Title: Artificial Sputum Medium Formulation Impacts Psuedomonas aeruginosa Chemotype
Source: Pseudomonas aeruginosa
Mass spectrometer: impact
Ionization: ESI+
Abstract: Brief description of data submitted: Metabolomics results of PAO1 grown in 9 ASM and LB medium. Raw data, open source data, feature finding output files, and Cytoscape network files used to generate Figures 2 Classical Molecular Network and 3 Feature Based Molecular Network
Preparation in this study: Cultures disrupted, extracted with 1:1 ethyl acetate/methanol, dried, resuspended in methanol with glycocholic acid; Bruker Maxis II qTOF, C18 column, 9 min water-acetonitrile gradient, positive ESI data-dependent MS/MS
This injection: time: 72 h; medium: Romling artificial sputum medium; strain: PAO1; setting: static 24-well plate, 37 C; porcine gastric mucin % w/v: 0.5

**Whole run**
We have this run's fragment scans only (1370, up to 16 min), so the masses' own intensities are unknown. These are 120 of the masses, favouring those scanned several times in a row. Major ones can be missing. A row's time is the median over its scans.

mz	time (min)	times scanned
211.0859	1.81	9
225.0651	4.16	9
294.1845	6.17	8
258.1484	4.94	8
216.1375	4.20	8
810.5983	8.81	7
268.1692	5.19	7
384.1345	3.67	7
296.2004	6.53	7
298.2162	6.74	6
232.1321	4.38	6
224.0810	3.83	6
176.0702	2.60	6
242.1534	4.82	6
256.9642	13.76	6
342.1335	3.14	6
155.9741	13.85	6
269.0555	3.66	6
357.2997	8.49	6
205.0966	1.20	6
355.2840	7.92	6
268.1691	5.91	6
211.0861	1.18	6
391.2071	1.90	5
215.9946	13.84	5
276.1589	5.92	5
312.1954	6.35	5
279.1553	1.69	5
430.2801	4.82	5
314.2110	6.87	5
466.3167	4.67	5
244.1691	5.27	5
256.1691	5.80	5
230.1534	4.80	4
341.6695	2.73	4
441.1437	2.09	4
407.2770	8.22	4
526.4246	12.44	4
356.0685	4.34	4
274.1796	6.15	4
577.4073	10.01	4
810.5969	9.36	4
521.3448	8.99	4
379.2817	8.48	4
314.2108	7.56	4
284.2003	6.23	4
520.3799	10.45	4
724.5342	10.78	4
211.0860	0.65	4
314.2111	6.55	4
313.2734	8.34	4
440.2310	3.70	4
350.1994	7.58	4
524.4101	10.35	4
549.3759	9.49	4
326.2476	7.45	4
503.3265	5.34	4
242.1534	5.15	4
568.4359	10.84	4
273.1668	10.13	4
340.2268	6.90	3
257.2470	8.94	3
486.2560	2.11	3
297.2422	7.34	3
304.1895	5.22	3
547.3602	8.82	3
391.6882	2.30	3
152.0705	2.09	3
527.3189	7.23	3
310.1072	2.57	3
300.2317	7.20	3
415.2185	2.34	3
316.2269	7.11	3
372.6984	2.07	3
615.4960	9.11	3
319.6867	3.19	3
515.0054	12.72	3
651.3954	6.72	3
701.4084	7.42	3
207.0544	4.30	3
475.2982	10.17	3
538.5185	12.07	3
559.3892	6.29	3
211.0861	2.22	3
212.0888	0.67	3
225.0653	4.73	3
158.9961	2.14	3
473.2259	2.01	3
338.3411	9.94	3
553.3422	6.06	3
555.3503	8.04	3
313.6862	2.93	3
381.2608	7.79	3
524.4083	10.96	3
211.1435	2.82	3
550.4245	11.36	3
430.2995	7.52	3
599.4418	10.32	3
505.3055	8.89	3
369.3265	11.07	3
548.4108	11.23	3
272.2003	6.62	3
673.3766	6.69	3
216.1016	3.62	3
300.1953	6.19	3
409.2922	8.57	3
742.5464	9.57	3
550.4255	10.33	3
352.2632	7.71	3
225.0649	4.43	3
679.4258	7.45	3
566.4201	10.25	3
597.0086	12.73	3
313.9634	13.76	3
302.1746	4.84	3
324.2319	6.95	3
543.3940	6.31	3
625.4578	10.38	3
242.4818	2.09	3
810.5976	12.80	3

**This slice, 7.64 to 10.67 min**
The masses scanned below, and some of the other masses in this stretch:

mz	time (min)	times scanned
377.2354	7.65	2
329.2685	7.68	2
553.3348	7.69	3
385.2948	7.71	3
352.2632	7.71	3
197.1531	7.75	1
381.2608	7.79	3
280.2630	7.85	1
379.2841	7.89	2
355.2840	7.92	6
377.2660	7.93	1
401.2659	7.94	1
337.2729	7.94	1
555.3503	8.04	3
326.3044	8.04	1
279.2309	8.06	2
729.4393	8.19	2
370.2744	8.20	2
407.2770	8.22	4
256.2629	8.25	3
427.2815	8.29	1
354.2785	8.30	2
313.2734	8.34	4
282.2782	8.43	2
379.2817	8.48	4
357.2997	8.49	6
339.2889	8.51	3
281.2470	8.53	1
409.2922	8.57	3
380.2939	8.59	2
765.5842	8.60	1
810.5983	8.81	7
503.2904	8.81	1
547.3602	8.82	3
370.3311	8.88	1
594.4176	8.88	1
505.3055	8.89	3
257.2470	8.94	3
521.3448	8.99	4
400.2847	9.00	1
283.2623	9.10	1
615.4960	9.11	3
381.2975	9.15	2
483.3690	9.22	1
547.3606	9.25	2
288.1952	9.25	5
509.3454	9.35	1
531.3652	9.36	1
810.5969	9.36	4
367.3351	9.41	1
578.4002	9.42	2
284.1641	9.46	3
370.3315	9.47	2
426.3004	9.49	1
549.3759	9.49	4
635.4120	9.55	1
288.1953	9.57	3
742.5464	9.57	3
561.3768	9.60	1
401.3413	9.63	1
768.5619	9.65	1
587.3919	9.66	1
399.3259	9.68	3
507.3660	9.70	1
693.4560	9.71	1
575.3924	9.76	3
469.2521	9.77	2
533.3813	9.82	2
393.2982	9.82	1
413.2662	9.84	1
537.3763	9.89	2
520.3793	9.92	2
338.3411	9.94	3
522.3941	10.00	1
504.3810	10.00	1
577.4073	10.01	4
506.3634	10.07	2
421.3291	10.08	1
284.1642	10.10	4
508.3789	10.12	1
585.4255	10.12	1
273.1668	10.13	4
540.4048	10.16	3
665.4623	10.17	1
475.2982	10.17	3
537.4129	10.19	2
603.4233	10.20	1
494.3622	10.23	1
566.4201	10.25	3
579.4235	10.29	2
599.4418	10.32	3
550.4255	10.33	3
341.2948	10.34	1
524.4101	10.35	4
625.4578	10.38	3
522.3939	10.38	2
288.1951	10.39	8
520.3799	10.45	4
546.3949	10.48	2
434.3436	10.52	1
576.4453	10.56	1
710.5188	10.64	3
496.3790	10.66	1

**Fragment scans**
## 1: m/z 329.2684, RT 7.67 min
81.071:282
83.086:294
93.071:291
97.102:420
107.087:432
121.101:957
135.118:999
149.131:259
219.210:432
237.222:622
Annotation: Best ion formula, uncertain: C19H37O4+. The call may need more than this one scan.

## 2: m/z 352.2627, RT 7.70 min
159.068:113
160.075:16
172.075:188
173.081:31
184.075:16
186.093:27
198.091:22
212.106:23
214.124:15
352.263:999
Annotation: [M+H]+ of C24H33NO; a weak lead is 2-pentadeca-6,9-dienyl-1H-quinolin-4-one, CCCCCC=CCC=CCCCCCc1cc(=O)c2ccccc2[nH]1 or something close to it. Likely class: Quinolines and derivatives.
Peak assignments:
  159.068 C10H9NO+•
  160.075 C10H10NO+
  172.075 C11H10NO+
  198.091 C13H12NO+
  212.106 C14H14NO+
  352.263 precursor

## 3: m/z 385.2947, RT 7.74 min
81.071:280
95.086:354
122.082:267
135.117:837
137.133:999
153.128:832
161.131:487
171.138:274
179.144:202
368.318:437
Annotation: Best ion formula, uncertain: C22H41O5+. A better scan would help confirm this.
Peak assignments:
  95.086 C7H11+
  135.117 C10H15+
  137.133 C10H17+
  153.128 C10H17O+
  161.131 C12H17+
  171.138 C10H19O2+

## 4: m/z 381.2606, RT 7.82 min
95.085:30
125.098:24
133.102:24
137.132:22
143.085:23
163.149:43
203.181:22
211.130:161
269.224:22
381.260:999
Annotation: Best ion formula, uncertain: C20H38NaO5+. A better scan would help confirm this.
Peak assignments:
  95.085 C7H11+
  133.102 C10H13+
  137.132 C10H17+
  143.085 C11H11+
  163.149 C12H19+
  211.130 C10H20NaO3+
  381.260 precursor

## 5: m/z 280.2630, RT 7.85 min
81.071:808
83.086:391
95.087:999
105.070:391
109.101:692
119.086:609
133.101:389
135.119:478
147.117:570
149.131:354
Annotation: Best ion formula, uncertain: C18H34NO+. A better scan would help confirm this.

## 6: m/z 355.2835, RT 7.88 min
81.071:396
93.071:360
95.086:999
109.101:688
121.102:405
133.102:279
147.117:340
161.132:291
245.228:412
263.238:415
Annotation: C21H39O4+; most likely C21H38O4 as [M+H]+. No structure assigned. A better scan would help confirm this.
Peak assignments:
  95.086 C7H11+
  109.101 C8H13+
  147.117 C11H15+
  161.132 C12H17+

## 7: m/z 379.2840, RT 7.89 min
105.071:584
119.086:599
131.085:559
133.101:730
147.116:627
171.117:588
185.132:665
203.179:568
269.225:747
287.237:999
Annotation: C23H39O4+; most likely C23H38O4 as [M+H]+. No structure assigned. Likely class: Glycerolipids.
Peak assignments:
  119.086 C9H11+
  131.085 C10H11+
  133.101 C10H13+
  147.116 C11H15+
  171.117 C13H15+
  185.132 C14H17+
  203.179 C15H23+
  269.225 C20H29+
  287.237 C20H31O+ (C3H8O3 lost)

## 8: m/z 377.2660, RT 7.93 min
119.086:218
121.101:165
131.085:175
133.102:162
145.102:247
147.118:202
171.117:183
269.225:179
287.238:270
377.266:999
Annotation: Appears at about the same time as scan 6, and together they fit one molecule, C21H38O4, as [M+H]+ there and [M+Na]+ here. Probably MG 18:2, C21H38O4, as [M+Na]+. Another ion of the same compound would help confirm this.
Peak assignments:
  119.086 C9H11+
  121.101 C9H13+
  131.085 C10H11+
  145.102 C11H13+
  171.117 C13H15+
  287.238 C20H31O+
  377.266 precursor

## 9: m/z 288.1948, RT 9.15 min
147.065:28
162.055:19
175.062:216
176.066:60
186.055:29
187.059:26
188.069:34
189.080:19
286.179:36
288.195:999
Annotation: Ion formula C18H26NO2+; adduct and structure open. A better scan would help confirm this.
Peak assignments:
  162.055 C9H8NO2+
  175.062 C10H9NO2+•
  288.195 precursor

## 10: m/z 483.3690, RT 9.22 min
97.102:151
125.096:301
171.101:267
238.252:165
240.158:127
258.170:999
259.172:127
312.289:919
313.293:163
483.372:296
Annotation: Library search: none. No formula scored well. Small ions: 125.096 C8H13O+, 97.102 C7H13+.

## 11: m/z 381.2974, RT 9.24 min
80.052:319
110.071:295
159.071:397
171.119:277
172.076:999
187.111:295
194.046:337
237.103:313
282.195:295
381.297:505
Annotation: Best ion formula, uncertain: C21H42NaO4+. Another ion of the same compound would help confirm this. Much of the strong signal is not assigned to this ion.

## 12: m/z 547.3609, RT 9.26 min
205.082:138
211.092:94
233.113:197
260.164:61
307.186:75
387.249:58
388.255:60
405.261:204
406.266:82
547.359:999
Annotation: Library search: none. No formula scored well.

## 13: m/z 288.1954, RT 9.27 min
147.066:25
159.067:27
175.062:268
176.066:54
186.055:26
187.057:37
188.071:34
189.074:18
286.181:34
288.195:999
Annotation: Ion formula C18H26NO2+; adduct and structure open. A better scan would help confirm this.
Peak assignments:
  159.067 C10H9NO+•
  175.062 C10H9NO2+•
  188.071 C11H10NO2+
  288.195 precursor

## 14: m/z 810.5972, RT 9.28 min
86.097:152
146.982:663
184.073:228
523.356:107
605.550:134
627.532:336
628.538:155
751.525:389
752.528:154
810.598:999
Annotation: Ion formula C46H85NO8P+; adduct and structure open. Likely class: Glycerophospholipids. A better scan would help confirm this.
Peak assignments:
  86.097 C5H12N+
  184.073 C5H15NO4P+
  523.356 C30H52O5P+
  605.550 C39H73O4+
  627.532 C41H71O4+
  751.525 C43H76O8P+ (C3H9N lost)
  810.598 precursor

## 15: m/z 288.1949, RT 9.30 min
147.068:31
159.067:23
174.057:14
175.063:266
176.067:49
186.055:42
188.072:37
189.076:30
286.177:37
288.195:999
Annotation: Ion formula C18H26NO2+; adduct and structure open. A better scan would help confirm this.
Peak assignments:
  147.068 C9H9NO+•
  175.063 C10H9NO2+•
  288.195 precursor

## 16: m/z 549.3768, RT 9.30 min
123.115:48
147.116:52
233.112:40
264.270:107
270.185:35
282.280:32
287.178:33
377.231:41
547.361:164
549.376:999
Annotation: Best ion formula, uncertain: C32H53O7+. A better scan would help confirm this.

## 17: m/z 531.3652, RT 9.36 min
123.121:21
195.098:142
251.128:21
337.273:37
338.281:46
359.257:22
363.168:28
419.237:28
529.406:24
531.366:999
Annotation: Best ion formula, uncertain: C30H52NaO6+. A better scan would help confirm this.
Peak assignments:
  195.098 C9H16NaO3+
  251.128 C14H19O4+
  337.273 C21H37O3+
  359.257 C23H35O3+
  531.366 precursor

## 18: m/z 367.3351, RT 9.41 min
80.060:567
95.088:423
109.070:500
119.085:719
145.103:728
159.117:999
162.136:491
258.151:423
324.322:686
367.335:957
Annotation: Best ion formula, uncertain: C27H43+. Much of the strong signal is not assigned to this ion.

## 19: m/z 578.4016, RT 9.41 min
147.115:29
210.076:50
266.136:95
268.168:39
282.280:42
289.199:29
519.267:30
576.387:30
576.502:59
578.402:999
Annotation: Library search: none. No formula scored well.

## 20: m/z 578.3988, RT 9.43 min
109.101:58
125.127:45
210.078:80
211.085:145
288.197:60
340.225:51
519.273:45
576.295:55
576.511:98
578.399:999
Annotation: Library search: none. No formula scored well. Small ions: 109.101 C8H13+.

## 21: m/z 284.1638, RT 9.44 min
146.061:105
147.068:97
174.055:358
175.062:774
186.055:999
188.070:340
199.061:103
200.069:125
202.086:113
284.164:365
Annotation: Best ion formula, uncertain: C18H22NO2+. The call may need more than this one scan.
Peak assignments:
  146.061 C9H8NO+
  174.055 C10H8NO2+
  175.062 C10H9NO2+•
  186.055 C11H8NO2+ (C7H14 lost)
  188.070 C11H10NO2+ (C7H12 lost)
  202.086 C12H12NO2+ (C6H10 lost)
  284.164 precursor
Ranked candidates for C18H21NO2 [M+H]+:
  CCCCCC=CC=Cc1cc(=O)c2ccccc2n1O (in silico) (12%)
  none of these (88%)

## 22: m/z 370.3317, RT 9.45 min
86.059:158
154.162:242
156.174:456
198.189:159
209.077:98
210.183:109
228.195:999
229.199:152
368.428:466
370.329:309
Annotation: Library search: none. No formula scored well. Small ions: 156.174 C10H22N+, 86.059 C4H8NO+.

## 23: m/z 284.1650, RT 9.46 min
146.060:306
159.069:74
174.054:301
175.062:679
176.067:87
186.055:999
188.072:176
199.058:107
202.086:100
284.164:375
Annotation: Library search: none. Tentative formulas, best first: C18H22NO2+ 0.53. The first would be C18H21NO2 as [M+H]+. If C18H22NO2+: fragment formulas: 202.086 C12H12NO2+, 186.055 C11H8NO2+, 174.054 C10H8NO2+, 146.060 C9H8NO+.

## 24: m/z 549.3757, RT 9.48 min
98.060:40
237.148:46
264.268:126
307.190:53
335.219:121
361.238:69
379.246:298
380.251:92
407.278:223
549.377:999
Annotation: Best ion formula, uncertain: C32H53O7+. A better scan would help confirm this.
Peak assignments:
  237.148 C14H21O3+
  307.190 C18H27O4+
  361.238 C22H33O4+
  379.246 C22H35O5+
  407.278 C24H39O5+
  549.377 precursor

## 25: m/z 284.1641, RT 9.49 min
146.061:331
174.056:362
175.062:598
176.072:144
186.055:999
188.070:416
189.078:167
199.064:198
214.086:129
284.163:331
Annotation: Best ion formula, uncertain: C18H22NO2+. The call may need more than this one scan.
Peak assignments:
  175.062 C10H9NO2+•
  186.055 C11H8NO2+ (C7H14 lost)
  188.070 C11H10NO2+ (C7H12 lost)
  189.078 C11H11NO2+•
  214.086 C13H12NO2+ (C5H10 lost)
  284.163 precursor
Ranked candidates for C18H21NO2 [M+H]+:
  CCCCCC=CC=Cc1cc(=O)c2ccccc2n1O (in silico) (10%)
  none of these (90%)

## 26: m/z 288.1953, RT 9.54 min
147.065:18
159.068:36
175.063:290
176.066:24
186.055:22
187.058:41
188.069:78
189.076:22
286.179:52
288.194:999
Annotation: Ion formula C18H26NO2+; adduct and structure open. A better scan would help confirm this.
Peak assignments:
  159.068 C10H9NO+•
  175.063 C10H9NO2+•
  288.194 precursor

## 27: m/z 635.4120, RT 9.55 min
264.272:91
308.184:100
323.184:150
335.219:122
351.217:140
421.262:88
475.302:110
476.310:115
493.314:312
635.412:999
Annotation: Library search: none. No formula scored well.

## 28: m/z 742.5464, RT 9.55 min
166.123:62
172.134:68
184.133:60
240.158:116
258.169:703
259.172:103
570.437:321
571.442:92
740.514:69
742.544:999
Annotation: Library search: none. No formula scored well. Small ions: 166.123 C10H16NO+.

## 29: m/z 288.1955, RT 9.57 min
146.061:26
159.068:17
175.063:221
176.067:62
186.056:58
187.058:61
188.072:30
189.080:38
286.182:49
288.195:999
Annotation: Ion formula C18H26NO2+; adduct and structure open. A better scan would help confirm this.

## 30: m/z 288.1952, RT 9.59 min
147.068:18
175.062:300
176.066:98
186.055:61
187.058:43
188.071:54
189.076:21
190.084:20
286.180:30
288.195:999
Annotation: Ion formula C18H26NO2+; adduct and structure open. A better scan would help confirm this.
Peak assignments:
  175.062 C10H9NO2+•
  188.071 C11H10NO2+
  288.195 precursor

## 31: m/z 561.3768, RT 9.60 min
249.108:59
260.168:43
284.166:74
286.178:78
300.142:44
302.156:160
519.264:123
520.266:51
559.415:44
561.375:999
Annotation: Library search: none. No formula scored well.

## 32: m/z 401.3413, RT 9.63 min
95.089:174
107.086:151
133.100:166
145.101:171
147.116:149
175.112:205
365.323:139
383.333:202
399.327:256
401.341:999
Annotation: Ion formula C27H45O2+; adduct and structure open.

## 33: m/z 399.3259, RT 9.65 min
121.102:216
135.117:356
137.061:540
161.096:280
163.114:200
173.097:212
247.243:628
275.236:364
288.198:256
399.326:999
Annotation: Ion formula C27H43O2+; adduct and structure open.

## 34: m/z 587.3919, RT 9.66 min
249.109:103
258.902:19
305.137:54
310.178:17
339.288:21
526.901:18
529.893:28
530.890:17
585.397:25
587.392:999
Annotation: Best ion formula, uncertain: C33H56NaO7+. A better scan would help confirm this.

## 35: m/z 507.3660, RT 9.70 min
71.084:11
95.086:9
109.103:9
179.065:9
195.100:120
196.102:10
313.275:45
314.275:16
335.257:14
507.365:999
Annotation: Best ion formula, uncertain: C28H52NaO6+. A better scan would help confirm this.
Peak assignments:
  95.086 C7H11+
  195.100 C9H16NaO3+
  335.257 C21H35O3+
  507.365 precursor

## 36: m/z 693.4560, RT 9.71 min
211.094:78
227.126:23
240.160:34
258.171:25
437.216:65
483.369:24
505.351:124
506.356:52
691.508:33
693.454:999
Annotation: Best ion formula, uncertain: C37H66NaO10+.
Peak assignments:
  211.094 C9H16NaO4+
  227.126 C10H20NaO4+
  483.369 C28H51O6+
  693.454 precursor

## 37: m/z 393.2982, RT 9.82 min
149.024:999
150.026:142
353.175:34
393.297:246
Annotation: C22H42NaO4+; most likely C22H42O4 as [M+Na]+. No structure assigned.

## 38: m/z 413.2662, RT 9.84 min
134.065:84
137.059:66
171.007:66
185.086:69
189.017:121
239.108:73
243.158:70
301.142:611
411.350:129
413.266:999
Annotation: [M+Na]+ of C24H38O4; a weak lead is Diisooctyl phthalate, CC(C)CCCCCOC(=O)c1ccccc1C(=O)OCCCCCC(C)C or something close to it.
Peak assignments:
  137.059 C8H9O2+
  243.158 C13H23O4+
  301.142 C16H22NaO4+
  413.266 precursor

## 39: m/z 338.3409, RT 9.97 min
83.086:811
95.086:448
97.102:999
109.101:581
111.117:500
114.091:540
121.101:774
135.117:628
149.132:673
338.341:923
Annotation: C22H44NO+; most likely C22H43NO as [M+H]+. No structure assigned. Likely class: Fatty Acyls.
Peak assignments:
  83.086 C6H11+
  97.102 C7H13+
  109.101 C8H13+
  111.117 C8H15+
  114.091 C6H12NO+
  121.101 C9H13+
  135.117 C10H15+
  149.132 C11H17+
  338.341 precursor

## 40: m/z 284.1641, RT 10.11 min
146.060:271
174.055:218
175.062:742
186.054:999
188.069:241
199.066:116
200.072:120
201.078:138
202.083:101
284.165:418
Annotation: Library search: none. Tentative formulas, best first: C18H22NO2+ 0.95. The first would be C18H21NO2 as [M+H]+. If C18H22NO2+: fragments: 186.054 C11H8NO2+, 174.055 C10H8NO2+, 146.060 C9H8NO+.

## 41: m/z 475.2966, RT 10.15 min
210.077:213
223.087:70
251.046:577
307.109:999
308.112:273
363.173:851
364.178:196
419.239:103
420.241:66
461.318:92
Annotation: Tentatively bis(2,4-ditert-butylphenyl) hydrogen phosphate, CC(C)(C)c1ccc(OP(=O)(O)Oc2ccc(C(C)(C)C)cc2C(C)(C)C)c(C(C)(C)C)c1 (C28H43O4P, [M+H]+). Likely class: Organic phosphoric acids and derivatives.
Peak assignments:
  251.046 C12H12O4P+
  307.109 C16H20O4P+
  363.173 C20H28O4P+
Ranked candidates for C28H43O4P [M+H]+:
  bis(2,4-ditert-butylphenyl) hydrogen phosphate, CC(C)(C)c1ccc(OP(=O)(O)Oc2ccc(C(C)(C)C)cc2C(C)(C)C)c(C(C)(C)C)c1 (68%)
  none of these (32%)

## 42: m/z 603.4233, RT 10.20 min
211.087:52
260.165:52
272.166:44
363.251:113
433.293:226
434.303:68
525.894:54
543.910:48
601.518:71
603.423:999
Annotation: Best ion formula, uncertain: C36H59O7+.

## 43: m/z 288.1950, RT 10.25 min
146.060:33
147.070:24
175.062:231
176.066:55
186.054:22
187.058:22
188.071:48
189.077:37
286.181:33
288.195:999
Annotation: Ion formula C18H26NO2+; adduct and structure open. A better scan would help confirm this.
Peak assignments:
  146.060 C9H8NO+
  175.062 C10H9NO2+•
  188.071 C11H10NO2+
  288.195 precursor

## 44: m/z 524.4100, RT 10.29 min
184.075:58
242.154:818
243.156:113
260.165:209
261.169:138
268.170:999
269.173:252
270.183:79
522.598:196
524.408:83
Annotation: C34H54NO3+; most likely C34H53NO3 as [M+H]+. No structure assigned. A better scan would help confirm this.
Peak assignments:
  184.075 C12H10NO+
  242.154 C16H20NO+
  260.165 C16H22NO2+
  268.170 C18H22NO+
  524.408 precursor

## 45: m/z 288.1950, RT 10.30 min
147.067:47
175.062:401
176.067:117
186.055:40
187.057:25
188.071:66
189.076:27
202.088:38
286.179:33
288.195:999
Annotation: Ion formula C18H26NO2+; adduct and structure open. Likely class: Quinolines and derivatives. A better scan would help confirm this.
Peak assignments:
  147.067 C9H9NO+•
  175.062 C10H9NO2+•
  188.071 C11H10NO2+
  288.195 precursor

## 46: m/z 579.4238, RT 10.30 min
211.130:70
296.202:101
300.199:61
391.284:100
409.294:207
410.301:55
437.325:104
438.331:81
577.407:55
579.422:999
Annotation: Best ion formula, uncertain: C34H59O7+.

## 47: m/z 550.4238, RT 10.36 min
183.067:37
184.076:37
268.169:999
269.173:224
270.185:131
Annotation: Best ion formula, uncertain: C36H56NO3+.
Peak assignments:
  268.169 C18H22NO+
  270.185 C18H24NO+

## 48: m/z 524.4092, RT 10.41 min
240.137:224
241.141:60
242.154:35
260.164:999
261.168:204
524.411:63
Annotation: Best ion formula, uncertain: C34H54NO3+. A better scan would help confirm this.
Peak assignments:
  240.137 C16H18NO+
  260.164 C16H22NO2+
  524.411 precursor

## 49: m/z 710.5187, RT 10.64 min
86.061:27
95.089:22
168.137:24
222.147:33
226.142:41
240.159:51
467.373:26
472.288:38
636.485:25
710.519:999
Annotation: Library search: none. No formula scored well. Small ions: 86.061 C4H8NO+.

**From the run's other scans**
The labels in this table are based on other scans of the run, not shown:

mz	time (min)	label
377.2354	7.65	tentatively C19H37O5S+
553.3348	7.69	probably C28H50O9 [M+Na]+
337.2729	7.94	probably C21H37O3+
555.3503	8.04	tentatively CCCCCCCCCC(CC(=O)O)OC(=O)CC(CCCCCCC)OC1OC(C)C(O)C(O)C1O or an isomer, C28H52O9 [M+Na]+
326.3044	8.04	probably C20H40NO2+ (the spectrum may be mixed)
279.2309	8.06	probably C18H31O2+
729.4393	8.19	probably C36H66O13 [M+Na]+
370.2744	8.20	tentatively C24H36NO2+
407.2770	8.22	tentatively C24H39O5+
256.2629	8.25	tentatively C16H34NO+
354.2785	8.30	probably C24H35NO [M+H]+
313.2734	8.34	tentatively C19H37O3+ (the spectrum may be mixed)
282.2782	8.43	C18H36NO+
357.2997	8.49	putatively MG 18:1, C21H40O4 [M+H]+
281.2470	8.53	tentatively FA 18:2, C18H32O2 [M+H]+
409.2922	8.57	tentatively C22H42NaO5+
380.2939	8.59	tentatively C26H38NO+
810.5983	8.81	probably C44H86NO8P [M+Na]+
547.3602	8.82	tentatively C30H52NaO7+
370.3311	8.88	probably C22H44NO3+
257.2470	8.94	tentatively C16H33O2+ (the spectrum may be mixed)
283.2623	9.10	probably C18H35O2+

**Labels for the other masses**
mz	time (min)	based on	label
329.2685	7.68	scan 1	tentatively C19H37O4+
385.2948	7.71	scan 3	tentatively C22H41O5+
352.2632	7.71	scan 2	tentatively 2-pentadeca-6,9-dienyl-1H-quinolin-4-one or an isomer, C24H33NO [M+H]+
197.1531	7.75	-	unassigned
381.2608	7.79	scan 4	tentatively C20H38NaO5+
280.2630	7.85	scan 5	tentatively C18H34NO+
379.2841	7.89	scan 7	probably C23H38O4 [M+H]+
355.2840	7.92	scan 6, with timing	probably [M+H]+ of the molecule that gives 377.2660 (likely MG 18:2)
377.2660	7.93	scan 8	likely MG 18:2, C21H38O4 [M+Na]+
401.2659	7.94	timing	probably [M+Na]+ of the molecule that gives 379.2841 (C23H38O4)
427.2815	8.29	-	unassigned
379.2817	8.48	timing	probably [M+Na]+ of the molecule that gives 357.2997 (putatively MG 18:1)
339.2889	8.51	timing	probably [M+H-H2O]+ of the molecule that gives 357.2997 (putatively MG 18:1)
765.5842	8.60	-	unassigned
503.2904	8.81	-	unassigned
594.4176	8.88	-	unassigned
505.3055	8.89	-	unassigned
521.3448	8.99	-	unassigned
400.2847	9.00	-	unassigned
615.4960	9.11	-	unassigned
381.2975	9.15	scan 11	tentatively C21H42NaO4+ (the spectrum may be mixed)
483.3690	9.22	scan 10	unassigned
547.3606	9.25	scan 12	unassigned
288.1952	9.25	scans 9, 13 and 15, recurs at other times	probably C18H26NO2+ (perhaps background, or a peak's tail)
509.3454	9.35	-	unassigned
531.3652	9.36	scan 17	tentatively C30H52NaO6+
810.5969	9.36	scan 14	probably C46H85NO8P+
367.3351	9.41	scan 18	tentatively C27H43+ (the spectrum may be mixed)
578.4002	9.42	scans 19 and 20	unassigned
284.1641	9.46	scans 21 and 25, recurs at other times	tentatively C18H22NO2+ (perhaps background, or a peak's tail)
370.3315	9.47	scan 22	unassigned
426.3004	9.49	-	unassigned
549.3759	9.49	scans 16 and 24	tentatively C32H53O7+
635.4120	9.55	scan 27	unassigned
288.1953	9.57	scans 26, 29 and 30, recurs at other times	probably C18H26NO2+ (perhaps background, or a peak's tail)
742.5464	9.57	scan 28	unassigned
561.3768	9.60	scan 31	unassigned
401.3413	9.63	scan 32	probably C27H45O2+
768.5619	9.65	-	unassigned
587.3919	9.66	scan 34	tentatively C33H56NaO7+
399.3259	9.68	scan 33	probably C27H43O2+
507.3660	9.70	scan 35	tentatively C28H52NaO6+
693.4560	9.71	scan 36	tentatively C37H66NaO10+
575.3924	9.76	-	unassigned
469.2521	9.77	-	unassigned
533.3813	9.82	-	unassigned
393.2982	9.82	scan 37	probably C22H42O4 [M+Na]+
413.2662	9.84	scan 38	tentatively Diisooctyl phthalate or an isomer, C24H38O4 [M+Na]+, usually a lab contaminant
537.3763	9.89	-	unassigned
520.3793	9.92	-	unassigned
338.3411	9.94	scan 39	probably C22H43NO [M+H]+
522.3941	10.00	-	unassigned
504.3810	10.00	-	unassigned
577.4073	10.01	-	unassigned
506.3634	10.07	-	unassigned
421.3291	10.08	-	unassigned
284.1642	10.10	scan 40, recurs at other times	unassigned (perhaps background, or a peak's tail)
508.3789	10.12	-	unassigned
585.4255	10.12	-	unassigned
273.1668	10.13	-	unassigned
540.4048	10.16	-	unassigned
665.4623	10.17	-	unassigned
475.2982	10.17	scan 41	tentatively bis(2,4-ditert-butylphenyl) hydrogen phosphate, C28H43O4P [M+H]+, usually a lab contaminant
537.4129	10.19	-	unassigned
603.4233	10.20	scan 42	tentatively C36H59O7+
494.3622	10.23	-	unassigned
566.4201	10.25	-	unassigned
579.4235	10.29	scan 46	tentatively C34H59O7+
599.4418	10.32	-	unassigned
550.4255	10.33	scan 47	tentatively C36H56NO3+
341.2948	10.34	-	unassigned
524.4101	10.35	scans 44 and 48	probably C34H53NO3 [M+H]+
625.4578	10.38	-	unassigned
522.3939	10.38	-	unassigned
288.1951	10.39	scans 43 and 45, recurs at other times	probably C18H26NO2+ (perhaps background, or a peak's tail)
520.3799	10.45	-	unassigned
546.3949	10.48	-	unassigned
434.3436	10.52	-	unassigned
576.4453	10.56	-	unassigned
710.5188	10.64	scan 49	unassigned
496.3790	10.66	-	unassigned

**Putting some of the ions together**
- At 7.89 min, 2 masses probably come from one molecule, C23H38O4: 379.2841 [M+H]+ and 401.2659 [M+Na]+.
- At 7.93 min, 2 masses probably come from one molecule, likely MG 18:2 (C21H38O4): 377.2660 [M+Na]+ and 355.2840 [M+H]+.
- At 8.49 min, 3 masses probably come from one molecule, putatively MG 18:1 (C21H40O4): 357.2997 [M+H]+, 379.2817 [M+Na]+ and 339.2889 [M+H-H2O]+.